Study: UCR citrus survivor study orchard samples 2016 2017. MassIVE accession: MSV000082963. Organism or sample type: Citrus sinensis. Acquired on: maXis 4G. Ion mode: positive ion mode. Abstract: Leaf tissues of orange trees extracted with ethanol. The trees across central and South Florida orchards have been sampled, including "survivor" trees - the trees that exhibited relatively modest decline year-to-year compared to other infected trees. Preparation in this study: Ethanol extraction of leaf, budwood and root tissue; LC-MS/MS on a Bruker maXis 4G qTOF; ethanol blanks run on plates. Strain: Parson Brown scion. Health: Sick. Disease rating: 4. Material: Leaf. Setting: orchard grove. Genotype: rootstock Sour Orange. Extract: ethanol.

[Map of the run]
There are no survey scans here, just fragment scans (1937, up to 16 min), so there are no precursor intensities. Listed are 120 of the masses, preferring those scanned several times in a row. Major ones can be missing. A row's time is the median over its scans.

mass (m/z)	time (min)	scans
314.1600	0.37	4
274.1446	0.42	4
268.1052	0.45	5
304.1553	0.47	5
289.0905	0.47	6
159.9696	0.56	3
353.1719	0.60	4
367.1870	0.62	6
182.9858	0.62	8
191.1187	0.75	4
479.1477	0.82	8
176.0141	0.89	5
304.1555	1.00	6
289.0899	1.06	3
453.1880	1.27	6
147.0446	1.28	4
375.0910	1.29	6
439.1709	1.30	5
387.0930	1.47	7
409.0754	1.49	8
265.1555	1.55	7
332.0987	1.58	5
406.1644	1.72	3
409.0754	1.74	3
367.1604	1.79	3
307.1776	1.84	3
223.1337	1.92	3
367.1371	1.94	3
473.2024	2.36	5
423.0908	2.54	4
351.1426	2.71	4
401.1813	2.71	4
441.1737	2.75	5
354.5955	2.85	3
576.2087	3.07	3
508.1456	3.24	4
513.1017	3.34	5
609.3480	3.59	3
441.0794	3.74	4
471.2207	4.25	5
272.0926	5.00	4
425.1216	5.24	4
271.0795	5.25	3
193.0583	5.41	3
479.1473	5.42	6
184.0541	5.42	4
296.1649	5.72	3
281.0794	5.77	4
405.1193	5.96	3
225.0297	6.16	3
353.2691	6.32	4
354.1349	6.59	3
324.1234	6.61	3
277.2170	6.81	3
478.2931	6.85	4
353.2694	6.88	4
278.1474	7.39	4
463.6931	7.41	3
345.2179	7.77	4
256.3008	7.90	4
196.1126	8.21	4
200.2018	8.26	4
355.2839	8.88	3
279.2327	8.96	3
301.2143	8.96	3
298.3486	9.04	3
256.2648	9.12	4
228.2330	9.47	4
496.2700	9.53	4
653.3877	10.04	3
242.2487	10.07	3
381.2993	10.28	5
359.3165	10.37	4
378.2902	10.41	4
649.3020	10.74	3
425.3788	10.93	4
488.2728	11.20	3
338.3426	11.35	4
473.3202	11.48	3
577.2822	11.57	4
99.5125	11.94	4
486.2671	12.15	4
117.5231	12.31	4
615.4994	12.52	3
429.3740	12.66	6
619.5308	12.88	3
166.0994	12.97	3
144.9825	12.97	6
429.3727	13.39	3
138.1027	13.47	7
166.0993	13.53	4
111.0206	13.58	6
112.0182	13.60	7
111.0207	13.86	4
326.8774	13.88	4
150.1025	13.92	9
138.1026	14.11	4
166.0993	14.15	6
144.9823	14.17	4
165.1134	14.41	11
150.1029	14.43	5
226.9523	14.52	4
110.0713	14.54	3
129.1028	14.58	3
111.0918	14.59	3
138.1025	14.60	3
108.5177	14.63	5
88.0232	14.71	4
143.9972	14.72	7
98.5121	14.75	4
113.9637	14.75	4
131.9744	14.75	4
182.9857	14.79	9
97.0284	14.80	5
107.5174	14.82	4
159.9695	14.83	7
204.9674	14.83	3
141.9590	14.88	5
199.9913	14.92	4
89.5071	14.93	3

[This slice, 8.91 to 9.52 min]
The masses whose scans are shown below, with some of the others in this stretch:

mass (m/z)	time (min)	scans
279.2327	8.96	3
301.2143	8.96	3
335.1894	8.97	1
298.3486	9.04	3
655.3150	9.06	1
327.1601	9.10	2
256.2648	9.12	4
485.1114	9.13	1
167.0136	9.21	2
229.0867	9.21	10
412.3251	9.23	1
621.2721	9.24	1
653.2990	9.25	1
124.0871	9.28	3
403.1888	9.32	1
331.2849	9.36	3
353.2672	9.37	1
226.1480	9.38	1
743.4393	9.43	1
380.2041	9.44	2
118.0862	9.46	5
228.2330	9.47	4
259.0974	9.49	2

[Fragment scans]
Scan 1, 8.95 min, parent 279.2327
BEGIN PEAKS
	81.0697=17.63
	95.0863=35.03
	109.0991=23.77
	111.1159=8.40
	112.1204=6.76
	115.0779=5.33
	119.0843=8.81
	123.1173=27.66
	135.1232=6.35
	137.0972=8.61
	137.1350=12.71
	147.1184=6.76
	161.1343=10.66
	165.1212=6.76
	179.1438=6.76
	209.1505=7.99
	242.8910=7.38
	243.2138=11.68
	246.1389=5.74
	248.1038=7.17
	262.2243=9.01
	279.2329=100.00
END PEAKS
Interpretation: Composition C18H31O2+; not identified further.

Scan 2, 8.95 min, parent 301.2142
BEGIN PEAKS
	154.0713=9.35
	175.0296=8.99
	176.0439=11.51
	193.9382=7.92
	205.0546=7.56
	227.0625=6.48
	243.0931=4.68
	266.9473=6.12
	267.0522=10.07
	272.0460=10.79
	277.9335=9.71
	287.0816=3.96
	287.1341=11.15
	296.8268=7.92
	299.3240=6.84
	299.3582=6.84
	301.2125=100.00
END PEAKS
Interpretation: Composition C18H30NaO2+; not identified further. This ion alone may not settle the call.

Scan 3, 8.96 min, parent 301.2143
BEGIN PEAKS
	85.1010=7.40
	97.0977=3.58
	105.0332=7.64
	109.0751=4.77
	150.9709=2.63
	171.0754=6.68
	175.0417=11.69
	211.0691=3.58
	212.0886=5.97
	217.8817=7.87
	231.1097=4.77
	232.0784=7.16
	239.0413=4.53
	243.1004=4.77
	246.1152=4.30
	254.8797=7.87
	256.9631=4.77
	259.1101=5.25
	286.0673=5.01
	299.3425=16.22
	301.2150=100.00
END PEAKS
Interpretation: Composition C18H30NaO2+; not identified further. This ion alone may not settle the call.

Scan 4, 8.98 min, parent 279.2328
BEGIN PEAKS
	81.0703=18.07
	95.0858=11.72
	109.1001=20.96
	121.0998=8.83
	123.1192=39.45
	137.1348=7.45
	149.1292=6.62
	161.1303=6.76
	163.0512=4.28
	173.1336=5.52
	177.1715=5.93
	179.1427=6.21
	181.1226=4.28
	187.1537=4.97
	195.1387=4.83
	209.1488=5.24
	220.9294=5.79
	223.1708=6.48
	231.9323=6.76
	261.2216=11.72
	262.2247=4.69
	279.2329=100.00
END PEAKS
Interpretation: Composition C18H31O2+; not identified further. This scan alone may not settle the call.

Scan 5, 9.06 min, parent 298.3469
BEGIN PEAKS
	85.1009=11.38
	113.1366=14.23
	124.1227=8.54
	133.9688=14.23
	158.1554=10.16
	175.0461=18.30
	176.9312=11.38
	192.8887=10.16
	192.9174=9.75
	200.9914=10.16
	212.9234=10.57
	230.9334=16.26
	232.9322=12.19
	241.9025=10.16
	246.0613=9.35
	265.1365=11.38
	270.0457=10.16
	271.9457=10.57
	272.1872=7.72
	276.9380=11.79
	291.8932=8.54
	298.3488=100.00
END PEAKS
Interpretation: Best ion formula, uncertain: C20H44N+. Some main peaks are unassigned, so the spectrum may be mixed.

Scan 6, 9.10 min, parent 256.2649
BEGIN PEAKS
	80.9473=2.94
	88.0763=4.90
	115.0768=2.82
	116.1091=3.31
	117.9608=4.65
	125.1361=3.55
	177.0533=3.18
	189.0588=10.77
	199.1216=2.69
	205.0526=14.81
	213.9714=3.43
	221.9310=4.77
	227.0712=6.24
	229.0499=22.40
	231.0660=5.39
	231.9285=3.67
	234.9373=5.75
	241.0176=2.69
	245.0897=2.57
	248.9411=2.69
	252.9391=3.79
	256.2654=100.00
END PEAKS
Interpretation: Best ion formula, uncertain: C16H34NO+. This scan alone may not settle the call.

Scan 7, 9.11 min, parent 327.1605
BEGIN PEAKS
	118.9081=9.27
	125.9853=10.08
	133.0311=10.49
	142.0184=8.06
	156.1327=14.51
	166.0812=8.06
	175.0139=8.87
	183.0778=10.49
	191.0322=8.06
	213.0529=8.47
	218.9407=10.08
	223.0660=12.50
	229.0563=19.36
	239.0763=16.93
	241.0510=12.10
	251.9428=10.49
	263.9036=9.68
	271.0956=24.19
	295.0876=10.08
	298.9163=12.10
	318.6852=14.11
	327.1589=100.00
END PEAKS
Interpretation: Composition C20H23O4+; not identified further. This scan alone may not settle the call.

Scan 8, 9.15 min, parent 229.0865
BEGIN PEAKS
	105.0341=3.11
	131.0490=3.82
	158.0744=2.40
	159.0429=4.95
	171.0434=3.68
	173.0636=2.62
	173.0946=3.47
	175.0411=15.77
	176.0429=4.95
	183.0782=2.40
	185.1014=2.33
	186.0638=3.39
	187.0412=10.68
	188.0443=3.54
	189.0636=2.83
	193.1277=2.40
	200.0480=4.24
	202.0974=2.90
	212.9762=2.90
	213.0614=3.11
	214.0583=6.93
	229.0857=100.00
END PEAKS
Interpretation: Composition C14H13O3+; not identified further.

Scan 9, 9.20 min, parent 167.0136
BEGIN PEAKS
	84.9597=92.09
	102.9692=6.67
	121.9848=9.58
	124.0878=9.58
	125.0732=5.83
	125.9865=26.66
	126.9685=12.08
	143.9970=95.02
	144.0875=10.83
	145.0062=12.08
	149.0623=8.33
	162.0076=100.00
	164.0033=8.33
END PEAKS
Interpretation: Reads as calcium adduct ion (CaC5H7N2O2+). This scan alone may not settle the call. Estimated probability 0.83.

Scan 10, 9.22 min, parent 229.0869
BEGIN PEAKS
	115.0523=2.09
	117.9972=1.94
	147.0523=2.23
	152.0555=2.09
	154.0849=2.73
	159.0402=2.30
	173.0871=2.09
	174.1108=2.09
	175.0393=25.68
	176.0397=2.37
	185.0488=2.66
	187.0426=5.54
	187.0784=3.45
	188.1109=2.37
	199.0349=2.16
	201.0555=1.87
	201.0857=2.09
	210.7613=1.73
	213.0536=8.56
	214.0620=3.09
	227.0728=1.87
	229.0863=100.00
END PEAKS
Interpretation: C14H13O3+; most likely C14H12O3 as [M+H]+. No structure assigned. Estimated probability 0.79. Class: Coumarins and derivatives.
Peak assignments: 175.0393 C10H7O3+ loss of C4H6; 201.0555 C12H9O3+ loss of C2H4; 213.0536 C13H9O3+ loss of CH4; 229.0863 C14H13O3+ (precursor)
Structure candidates, most likely first: angenomalin, C=C(C)C1Cc2c(ccc3ccc(=O)oc23)O1 as [M+H]+ 0.10; Marmesin, CC(C)(O)C1Cc2cc3ccc(=O)oc3cc2O1 as [M+H-H2O]+ 0.03; other 0.87

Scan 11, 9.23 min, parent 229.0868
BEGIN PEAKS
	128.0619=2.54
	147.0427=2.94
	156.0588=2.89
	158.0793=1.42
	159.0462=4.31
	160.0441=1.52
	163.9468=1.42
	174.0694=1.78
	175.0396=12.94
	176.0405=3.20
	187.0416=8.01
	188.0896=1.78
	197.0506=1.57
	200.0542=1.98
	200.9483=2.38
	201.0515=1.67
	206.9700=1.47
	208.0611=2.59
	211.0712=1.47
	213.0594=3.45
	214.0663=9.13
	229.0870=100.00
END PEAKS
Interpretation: Composition C14H13O3+; not identified further.

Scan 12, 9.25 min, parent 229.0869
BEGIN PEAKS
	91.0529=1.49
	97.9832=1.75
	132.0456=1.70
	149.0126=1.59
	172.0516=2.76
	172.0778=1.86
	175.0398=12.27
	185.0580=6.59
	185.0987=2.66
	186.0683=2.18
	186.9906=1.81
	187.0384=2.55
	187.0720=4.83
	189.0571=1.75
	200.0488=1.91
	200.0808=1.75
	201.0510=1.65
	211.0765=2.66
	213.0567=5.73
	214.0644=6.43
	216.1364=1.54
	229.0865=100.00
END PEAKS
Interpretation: Best ion formula, uncertain: C14H13O3+.

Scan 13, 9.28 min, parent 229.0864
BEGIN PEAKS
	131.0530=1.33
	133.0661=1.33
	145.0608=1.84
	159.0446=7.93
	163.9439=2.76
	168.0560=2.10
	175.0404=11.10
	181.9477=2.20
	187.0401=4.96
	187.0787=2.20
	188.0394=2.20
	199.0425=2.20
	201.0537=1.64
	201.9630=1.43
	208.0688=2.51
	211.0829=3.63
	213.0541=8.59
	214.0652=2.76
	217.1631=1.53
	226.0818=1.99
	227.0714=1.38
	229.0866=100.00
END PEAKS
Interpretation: Composition C14H13O3+; not identified further.

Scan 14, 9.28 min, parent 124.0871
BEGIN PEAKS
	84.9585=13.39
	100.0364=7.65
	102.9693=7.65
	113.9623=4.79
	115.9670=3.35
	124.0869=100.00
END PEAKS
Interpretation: Best ion formula, uncertain: C6H10N3+.

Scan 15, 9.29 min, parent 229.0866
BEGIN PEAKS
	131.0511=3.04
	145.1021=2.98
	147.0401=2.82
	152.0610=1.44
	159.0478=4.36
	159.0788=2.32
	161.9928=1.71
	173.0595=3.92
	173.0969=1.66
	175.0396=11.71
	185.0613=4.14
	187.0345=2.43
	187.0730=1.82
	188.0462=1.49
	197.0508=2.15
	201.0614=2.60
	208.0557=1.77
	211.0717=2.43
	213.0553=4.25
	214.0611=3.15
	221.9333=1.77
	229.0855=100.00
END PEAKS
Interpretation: Composition C14H13O3+; not identified further. This scan alone may not settle the call.

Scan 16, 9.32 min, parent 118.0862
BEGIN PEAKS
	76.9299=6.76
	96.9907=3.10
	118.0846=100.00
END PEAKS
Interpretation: Best ion formula, uncertain: C5H12NO2+.

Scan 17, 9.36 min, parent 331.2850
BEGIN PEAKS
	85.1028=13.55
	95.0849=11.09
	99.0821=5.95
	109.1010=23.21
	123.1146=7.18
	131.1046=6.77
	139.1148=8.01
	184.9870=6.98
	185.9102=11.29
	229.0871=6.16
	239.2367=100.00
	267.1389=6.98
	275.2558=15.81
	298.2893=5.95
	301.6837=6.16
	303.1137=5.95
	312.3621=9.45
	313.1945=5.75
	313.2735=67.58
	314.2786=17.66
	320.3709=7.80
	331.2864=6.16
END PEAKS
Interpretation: C19H39O4+; most likely C19H38O4 as [M+H]+. No structure assigned. Estimated probability 0.83. Class: Glycerolipids.
Peak assignments: 95.0849 C7H11+; 109.1010 C8H13+; 239.2367 C16H31O+ loss of C3H8O3; 275.2558 C16H35O3+ loss of C3H4O; 313.2735 C19H37O3+ loss of H2O; 331.2864 C19H39O4+ (precursor)

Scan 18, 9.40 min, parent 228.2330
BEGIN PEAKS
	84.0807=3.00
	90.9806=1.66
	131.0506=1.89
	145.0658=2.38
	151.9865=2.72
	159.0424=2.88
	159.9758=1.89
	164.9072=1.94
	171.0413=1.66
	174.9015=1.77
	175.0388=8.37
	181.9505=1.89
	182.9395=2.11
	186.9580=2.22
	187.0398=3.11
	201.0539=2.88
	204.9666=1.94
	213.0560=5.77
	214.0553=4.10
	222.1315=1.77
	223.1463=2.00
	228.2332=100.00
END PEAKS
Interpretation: Best ion formula, uncertain: C14H30NO+. This scan alone may not settle the call.

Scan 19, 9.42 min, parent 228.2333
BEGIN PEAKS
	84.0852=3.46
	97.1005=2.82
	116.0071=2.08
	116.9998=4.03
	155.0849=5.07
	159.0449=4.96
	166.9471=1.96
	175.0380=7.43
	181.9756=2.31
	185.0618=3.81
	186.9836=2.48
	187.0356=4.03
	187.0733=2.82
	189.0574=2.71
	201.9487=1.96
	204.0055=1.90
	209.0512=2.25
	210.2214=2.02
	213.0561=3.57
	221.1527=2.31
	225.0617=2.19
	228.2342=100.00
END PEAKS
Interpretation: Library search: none. No formula scored well. Precursor loses H2O to 210.2214. Fragments with one fitting formula: 97.1005 C7H13+.

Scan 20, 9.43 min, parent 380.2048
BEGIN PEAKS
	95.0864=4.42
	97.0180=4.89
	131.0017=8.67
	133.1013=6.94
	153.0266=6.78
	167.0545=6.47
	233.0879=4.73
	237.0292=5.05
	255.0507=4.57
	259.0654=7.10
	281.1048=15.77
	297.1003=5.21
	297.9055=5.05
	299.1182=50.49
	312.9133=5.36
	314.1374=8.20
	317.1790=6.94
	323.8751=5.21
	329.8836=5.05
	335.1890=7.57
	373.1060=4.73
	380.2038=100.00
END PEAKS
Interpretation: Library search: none. No formula scored well. Fragments with one fitting formula: 133.1013 C10H13+, 95.0864 C7H11+.

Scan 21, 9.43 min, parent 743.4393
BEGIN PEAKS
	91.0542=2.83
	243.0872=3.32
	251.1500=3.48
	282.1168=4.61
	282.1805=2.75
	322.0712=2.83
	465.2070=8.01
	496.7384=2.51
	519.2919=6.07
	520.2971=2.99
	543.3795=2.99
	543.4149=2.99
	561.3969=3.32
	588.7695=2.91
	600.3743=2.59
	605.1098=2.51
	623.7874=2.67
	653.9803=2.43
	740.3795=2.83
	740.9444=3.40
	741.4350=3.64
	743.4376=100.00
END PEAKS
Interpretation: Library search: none. No formula scored well. Fragments with one fitting formula: 91.0542 C7H7+. Commonly read as 91.0542 (benzyl or tropylium), though other structures fit.

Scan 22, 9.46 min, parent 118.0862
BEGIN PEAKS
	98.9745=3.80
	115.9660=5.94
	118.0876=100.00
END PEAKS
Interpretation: Best ion formula, uncertain: C5H12NO2+.

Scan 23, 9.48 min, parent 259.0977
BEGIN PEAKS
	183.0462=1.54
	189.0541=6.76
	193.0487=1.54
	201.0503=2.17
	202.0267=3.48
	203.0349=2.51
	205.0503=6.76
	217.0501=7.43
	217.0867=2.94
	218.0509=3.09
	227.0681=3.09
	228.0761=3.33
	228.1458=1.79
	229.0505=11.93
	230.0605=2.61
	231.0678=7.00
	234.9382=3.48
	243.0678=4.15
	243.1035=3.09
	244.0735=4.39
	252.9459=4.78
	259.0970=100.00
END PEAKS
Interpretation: C15H15O4+; most likely C15H14O4 as [M+H]+. No structure assigned. Estimated probability 0.74.
Peak assignments: 189.0541 C11H9O3+ loss of C4H6O; 193.0487 C10H9O4+ loss of C5H6; 203.0349 C11H7O4+ loss of C4H8; 205.0503 C11H9O4+ loss of C4H6; 217.0501 C12H9O4+ loss of C3H6; 217.0867 C13H13O3+ loss of C2H2O; 227.0681 C14H11O3+ loss of CH4O; 229.0505 C13H9O4+ loss of C2H6; 259.0970 C15H15O4+ (precursor)

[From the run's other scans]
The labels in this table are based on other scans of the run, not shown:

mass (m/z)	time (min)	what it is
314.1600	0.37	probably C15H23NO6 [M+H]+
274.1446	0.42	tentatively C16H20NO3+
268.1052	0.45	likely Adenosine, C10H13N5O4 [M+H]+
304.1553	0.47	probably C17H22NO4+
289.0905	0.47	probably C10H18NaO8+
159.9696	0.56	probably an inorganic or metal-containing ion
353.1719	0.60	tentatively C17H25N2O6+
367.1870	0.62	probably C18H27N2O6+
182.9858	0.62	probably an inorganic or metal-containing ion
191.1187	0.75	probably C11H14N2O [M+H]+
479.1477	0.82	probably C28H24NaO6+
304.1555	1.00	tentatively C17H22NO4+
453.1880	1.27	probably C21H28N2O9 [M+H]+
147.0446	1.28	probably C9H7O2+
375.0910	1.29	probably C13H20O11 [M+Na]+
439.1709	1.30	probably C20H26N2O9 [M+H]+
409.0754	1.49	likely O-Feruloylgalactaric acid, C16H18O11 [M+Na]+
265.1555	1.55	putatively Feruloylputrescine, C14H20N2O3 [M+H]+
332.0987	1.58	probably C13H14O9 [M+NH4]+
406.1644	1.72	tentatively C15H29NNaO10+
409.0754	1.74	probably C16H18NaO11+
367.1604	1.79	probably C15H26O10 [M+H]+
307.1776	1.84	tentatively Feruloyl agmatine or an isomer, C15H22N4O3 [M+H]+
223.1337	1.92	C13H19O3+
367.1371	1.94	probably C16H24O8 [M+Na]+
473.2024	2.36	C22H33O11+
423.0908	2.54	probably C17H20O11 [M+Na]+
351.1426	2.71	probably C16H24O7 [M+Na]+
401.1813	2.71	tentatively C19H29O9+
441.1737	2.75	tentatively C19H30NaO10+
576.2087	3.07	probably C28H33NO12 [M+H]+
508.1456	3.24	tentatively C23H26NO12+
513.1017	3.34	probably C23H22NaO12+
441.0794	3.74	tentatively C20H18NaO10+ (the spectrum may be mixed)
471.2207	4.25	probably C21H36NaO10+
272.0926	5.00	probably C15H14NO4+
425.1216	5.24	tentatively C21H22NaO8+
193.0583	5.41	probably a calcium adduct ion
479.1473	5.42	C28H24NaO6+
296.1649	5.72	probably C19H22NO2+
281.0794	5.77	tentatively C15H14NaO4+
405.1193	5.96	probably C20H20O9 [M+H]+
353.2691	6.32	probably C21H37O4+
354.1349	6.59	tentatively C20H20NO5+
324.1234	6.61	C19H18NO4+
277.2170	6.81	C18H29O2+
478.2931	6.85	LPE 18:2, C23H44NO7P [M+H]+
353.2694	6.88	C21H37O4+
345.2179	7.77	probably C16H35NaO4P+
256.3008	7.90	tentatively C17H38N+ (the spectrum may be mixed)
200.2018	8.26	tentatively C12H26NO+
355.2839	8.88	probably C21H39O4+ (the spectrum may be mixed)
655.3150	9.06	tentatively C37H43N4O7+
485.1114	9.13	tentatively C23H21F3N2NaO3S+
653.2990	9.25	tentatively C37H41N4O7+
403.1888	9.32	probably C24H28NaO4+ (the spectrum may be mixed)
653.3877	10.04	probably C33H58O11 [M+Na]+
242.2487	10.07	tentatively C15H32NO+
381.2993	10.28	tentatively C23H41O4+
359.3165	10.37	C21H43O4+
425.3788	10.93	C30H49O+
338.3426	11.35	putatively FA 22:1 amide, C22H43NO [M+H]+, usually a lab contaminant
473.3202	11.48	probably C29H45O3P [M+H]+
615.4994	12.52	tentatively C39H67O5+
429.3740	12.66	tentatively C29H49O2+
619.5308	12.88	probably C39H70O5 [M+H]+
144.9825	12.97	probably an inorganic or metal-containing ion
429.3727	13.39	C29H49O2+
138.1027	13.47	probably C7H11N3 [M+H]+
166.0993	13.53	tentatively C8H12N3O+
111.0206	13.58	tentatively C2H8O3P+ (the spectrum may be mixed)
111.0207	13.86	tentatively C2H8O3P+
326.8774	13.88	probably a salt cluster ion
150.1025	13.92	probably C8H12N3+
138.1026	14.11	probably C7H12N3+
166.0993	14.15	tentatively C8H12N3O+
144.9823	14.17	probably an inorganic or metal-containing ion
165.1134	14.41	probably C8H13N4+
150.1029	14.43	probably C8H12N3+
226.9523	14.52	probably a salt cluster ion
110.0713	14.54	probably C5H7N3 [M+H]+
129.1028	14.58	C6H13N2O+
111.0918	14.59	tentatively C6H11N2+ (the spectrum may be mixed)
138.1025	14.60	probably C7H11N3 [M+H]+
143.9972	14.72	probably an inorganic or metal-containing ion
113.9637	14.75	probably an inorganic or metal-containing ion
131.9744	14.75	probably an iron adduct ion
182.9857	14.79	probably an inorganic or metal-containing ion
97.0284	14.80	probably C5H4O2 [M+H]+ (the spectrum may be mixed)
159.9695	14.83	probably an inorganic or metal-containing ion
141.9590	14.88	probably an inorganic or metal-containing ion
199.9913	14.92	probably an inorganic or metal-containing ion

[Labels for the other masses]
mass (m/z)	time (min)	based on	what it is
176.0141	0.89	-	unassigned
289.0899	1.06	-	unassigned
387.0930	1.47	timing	probably [M+H]+ of the molecule that gives 409.0754 (likely O-Feruloylgalactaric acid)
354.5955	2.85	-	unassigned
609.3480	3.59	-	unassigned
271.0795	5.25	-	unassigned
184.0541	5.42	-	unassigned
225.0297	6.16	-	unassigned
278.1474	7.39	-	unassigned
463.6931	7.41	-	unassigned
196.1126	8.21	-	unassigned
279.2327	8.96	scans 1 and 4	probably C18H31O2+
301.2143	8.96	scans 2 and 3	probably C18H30NaO2+
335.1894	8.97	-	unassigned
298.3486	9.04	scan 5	tentatively C20H44N+ (the spectrum may be mixed)
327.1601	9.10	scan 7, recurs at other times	probably C20H23O4+ (perhaps background, or a peak's tail)
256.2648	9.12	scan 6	tentatively C16H34NO+
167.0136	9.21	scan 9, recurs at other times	probably a calcium adduct ion (perhaps background, or a peak's tail)
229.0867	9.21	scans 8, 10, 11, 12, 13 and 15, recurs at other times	probably C14H12O3 [M+H]+ (perhaps background, or a peak's tail)
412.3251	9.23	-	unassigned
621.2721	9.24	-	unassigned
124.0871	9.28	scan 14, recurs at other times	tentatively C6H10N3+ (perhaps background, or a peak's tail)
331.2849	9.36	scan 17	probably C19H38O4 [M+H]+
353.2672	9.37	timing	probably [M+Na]+ of the molecule that gives 331.2849 (C19H38O4)
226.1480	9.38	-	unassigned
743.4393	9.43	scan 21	unassigned
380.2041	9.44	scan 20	unassigned
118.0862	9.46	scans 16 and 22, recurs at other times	tentatively C5H12NO2+ (perhaps background, or a peak's tail)
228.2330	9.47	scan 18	tentatively C14H30NO+
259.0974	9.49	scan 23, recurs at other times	probably C15H14O4 [M+H]+ (perhaps background, or a peak's tail)
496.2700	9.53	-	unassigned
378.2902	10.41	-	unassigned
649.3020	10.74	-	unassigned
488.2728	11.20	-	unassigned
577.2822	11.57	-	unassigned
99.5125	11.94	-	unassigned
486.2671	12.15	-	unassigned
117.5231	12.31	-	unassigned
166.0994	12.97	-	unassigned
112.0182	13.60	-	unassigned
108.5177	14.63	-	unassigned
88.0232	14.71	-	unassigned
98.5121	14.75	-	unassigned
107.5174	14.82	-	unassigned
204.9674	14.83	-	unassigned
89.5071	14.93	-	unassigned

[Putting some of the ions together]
- At 1.49 min, 2 masses probably come from one molecule, likely O-Feruloylgalactaric acid (C16H18O11): 409.0754 [M+Na]+ and 387.0930 [M+H]+.
- At 9.36 min, 2 masses probably come from one molecule, C19H38O4: 331.2849 [M+H]+ and 353.2672 [M+Na]+.